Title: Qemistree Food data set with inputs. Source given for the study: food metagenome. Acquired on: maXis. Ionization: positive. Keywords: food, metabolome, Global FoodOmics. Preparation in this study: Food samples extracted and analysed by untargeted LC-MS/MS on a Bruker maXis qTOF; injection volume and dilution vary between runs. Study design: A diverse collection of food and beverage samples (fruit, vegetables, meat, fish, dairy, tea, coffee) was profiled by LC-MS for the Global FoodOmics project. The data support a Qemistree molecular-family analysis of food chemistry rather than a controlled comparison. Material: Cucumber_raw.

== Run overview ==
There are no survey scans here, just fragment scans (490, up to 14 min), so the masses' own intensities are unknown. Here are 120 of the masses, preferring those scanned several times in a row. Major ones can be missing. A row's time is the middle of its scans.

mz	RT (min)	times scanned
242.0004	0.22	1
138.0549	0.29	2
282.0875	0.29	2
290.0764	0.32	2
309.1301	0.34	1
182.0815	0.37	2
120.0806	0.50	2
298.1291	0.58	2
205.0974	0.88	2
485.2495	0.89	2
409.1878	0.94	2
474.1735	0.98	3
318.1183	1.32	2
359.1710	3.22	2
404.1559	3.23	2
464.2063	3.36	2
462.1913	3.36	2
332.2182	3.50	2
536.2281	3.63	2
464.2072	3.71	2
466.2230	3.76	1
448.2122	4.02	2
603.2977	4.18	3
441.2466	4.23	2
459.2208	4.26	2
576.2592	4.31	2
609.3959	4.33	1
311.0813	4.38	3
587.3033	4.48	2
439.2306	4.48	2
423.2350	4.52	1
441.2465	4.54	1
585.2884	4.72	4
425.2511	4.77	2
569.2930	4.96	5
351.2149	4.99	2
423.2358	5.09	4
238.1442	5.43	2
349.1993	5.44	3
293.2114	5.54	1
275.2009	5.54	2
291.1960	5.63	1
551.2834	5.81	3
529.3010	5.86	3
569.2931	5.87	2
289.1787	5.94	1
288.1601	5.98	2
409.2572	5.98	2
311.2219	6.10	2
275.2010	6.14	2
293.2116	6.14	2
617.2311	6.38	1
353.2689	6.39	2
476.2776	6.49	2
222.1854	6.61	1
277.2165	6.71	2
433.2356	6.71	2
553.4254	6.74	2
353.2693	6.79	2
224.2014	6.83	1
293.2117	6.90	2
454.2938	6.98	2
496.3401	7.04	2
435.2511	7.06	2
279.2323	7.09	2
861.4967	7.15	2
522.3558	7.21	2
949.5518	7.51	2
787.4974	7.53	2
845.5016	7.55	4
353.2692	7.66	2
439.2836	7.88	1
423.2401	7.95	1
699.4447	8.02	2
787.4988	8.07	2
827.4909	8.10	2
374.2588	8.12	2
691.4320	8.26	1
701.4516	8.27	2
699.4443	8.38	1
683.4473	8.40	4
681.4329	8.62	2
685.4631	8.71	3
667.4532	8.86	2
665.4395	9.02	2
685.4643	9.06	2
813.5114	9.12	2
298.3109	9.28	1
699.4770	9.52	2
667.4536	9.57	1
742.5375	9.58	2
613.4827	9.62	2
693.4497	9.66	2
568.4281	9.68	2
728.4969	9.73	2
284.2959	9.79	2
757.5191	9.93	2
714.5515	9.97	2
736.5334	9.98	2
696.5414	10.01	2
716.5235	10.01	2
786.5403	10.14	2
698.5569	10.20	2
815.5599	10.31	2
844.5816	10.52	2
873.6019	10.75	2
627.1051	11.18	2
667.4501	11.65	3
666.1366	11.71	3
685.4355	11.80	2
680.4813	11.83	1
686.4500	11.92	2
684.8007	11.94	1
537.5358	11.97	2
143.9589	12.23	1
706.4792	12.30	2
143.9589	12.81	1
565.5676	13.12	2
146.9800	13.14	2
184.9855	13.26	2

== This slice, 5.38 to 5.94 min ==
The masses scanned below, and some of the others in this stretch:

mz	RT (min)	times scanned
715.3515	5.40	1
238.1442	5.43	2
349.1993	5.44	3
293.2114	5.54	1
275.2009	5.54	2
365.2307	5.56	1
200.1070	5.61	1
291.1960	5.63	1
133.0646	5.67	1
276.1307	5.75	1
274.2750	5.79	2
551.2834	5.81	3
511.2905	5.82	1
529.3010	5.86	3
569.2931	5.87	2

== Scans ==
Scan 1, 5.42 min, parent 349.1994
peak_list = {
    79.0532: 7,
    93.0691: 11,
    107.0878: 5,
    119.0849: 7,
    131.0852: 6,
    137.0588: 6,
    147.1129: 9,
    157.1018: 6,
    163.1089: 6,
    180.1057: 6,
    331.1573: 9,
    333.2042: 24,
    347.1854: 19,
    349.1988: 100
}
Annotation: Assigned ions: 131.0852 C10H11+, 119.0849 C9H11+, 93.0691 C7H9+. Best ion formula, uncertain: C18H30NaO5+.

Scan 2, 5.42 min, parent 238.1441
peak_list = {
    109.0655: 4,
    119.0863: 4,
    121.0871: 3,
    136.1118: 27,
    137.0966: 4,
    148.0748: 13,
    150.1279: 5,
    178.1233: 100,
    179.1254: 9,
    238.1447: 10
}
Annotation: Neutral losses: C2H4O2 to 178.1233. Fragments: 178.1233 C11H16NO+, 136.1118 C9H14N+. Ion C13H20NO3+, likely [M+H]+ of C13H19NO3; structure open.

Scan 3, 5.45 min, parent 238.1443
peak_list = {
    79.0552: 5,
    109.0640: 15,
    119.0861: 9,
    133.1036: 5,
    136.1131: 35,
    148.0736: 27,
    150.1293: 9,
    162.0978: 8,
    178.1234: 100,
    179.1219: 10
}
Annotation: Neutral losses: C2H4O2 to 178.1234. Best ion formula, uncertain: C13H20NO3+. The call may need more than this one scan.

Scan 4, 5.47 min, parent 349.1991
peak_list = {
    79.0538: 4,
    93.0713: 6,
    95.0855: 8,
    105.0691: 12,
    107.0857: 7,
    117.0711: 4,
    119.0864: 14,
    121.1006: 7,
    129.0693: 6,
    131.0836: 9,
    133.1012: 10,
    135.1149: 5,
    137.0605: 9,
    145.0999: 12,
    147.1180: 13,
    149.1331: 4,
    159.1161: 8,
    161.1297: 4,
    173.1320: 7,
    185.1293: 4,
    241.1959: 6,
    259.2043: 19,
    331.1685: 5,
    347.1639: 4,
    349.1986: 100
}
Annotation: Low-mass fragments fit 159.1161 C12H15+, 137.0605 C8H9O2+, 133.1012 C10H13+, 105.0691 C8H9+, 95.0855 C7H11+. No confident formula. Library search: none.

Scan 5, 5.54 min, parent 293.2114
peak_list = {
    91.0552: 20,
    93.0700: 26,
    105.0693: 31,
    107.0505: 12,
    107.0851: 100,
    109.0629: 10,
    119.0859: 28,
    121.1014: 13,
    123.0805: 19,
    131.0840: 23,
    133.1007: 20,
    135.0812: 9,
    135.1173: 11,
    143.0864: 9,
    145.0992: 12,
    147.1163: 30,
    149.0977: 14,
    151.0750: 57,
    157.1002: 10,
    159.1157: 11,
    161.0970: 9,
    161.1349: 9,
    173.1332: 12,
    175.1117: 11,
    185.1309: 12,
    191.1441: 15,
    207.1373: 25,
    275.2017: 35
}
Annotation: Peaks explained: 151.0750 C9H11O2+, 107.0851 C8H11+. The ion is C18H29O3+.

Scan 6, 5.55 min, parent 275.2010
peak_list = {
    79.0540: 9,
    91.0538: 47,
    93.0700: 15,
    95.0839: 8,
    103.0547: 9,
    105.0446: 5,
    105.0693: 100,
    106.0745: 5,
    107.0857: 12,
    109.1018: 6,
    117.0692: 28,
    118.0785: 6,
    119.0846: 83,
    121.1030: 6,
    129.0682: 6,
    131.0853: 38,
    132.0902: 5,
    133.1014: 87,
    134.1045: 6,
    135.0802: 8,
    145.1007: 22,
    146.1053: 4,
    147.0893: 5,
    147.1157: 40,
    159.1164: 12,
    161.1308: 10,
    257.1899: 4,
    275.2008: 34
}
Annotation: Fragments: 133.1014 C10H13+, 119.0846 C9H11+, 105.0693 C8H9+, 91.0538 C7H7+. The ion is C18H27O2+. Class: Fatty Acyls.

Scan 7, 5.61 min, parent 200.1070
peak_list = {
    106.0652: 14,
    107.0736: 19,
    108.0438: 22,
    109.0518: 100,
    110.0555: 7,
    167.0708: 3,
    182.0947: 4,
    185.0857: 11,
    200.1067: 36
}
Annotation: [M+H]+ of C13H13NO; a weak lead is 3-(4-methylanilino)phenol, Cc1ccc(Nc2cccc(O)c2)cc1 or something close to it.

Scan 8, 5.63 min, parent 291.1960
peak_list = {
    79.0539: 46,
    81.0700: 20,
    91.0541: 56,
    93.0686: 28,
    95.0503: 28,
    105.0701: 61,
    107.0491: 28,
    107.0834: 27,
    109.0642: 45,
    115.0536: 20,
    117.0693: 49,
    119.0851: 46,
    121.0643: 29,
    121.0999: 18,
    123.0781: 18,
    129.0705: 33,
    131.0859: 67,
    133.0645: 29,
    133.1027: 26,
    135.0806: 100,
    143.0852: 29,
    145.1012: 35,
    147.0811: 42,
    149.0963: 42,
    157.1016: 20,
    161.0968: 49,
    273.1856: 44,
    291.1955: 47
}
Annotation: The ion is C18H27O3+.

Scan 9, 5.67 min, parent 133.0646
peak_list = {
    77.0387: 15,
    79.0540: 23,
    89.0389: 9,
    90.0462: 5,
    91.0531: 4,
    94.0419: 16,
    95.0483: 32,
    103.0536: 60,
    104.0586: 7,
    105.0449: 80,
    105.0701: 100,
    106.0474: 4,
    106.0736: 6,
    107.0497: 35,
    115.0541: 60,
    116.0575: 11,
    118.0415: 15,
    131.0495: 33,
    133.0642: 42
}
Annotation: The ion is C9H9O+.
Possible structures for C9H8O [M+H]+ (probability): 2H-1-Benzopyran, C1=Cc2ccccc2OC1 0.17; 4-prop-2-ynylphenol, C#CCc1ccc(O)cc1 0.08; something else 0.75

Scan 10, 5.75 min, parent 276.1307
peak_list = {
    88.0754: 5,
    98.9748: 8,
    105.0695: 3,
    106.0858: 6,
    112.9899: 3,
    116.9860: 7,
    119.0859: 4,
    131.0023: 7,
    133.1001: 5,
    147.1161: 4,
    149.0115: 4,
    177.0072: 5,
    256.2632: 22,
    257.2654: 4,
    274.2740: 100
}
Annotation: Low-mass fragments fit 106.0858 C4H12NO2+, 88.0754 C4H10NO+. No confident formula. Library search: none.

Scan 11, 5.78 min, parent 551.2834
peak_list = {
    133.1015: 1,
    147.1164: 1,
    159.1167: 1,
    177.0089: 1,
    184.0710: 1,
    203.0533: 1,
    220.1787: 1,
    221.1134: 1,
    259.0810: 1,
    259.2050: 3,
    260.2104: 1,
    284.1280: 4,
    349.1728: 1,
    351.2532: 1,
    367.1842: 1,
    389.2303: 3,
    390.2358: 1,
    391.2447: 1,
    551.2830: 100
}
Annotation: Neutral losses: C6H10O5 to 389.2303. Low-mass fragments fit 159.1167 C12H15+, 147.1164 C11H15+, 133.1015 C10H13+. No confident formula. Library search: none.

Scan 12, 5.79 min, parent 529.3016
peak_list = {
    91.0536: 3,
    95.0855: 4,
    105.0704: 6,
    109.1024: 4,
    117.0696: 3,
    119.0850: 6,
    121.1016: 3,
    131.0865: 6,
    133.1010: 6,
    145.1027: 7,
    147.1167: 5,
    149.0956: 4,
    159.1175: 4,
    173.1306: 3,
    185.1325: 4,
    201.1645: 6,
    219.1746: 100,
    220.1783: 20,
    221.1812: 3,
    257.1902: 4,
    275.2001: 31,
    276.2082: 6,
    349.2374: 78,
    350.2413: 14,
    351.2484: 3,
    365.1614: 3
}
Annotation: Neutral losses: C6H12O6 to 349.2374. Best ion formula, uncertain: C27H45O10+. A better scan would help confirm this.

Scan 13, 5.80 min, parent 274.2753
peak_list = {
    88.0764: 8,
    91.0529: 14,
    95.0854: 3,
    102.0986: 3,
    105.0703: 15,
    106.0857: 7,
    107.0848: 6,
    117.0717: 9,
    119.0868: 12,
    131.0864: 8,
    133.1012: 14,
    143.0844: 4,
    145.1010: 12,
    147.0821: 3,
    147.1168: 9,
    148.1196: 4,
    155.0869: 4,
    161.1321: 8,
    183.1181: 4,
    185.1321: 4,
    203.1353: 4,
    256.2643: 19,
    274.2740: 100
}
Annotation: Neutral losses: H2O to 256.2643. Best ion formula, uncertain: C16H36NO2+.

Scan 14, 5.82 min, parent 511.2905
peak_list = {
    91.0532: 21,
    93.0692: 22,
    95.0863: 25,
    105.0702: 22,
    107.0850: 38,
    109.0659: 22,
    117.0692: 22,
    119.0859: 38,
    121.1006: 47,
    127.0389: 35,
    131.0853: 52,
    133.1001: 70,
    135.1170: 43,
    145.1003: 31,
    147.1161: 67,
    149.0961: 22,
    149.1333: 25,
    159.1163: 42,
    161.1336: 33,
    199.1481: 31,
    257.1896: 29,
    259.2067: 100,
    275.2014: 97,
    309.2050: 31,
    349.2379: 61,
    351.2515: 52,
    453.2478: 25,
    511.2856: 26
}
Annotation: The ion is C27H43O9+.

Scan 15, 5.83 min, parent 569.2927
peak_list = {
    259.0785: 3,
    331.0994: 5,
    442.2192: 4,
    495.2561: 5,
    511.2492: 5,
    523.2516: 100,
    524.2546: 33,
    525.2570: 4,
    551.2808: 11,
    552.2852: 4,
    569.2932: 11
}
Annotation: Neutral losses: H2O to 551.2808, C2H6O to 523.2516. No confident formula. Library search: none.

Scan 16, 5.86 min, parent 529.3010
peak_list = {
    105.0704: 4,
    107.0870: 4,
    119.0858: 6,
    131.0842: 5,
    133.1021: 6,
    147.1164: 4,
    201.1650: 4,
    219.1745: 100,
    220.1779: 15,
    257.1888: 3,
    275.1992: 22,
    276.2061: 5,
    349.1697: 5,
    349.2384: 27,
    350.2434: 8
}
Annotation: Neutral losses: C6H12O6 to 349.2384. Ion C27H45O10+, likely [M+H]+ of C27H44O10; structure open. A better scan would help confirm this.

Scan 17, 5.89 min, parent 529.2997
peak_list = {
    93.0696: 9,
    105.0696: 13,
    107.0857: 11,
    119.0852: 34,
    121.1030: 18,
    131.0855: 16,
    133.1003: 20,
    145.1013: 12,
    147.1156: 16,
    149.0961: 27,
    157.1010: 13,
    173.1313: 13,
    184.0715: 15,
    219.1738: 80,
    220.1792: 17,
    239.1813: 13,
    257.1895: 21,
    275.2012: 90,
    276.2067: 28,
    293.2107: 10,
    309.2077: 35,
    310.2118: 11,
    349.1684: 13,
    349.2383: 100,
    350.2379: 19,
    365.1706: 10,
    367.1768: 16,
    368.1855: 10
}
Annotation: Ion C27H45O10+, likely [M+H]+ of C27H44O10; structure open.

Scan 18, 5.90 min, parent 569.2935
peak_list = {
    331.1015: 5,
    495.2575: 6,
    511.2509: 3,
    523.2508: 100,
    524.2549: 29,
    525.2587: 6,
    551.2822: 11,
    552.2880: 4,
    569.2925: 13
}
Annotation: Neutral losses: H2O to 551.2822, C2H6O to 523.2508. No confident formula. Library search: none.

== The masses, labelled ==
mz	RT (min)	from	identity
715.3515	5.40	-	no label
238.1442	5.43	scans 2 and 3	probably C13H19NO3 [M+H]+
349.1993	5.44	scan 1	tentatively C18H30NaO5+
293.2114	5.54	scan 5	C18H29O3+
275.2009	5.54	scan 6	C18H27O2+
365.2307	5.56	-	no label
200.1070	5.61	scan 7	tentatively 3-(4-methylanilino)phenol or an isomer, C13H13NO [M+H]+
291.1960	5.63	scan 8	C18H27O3+
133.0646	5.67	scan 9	C9H9O+
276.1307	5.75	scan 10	no label
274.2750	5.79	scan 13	tentatively C16H36NO2+
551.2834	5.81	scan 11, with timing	probably [M+Na]+ of the molecule that gives 529.3010 (C27H44O10)
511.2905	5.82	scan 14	C27H43O9+
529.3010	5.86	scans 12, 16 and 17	probably C27H44O10 [M+H]+
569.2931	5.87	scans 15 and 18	no label

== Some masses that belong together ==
- At 5.86 min, 2 masses probably come from one molecule, C27H44O10: 529.3010 [M+H]+ and 551.2834 [M+Na]+.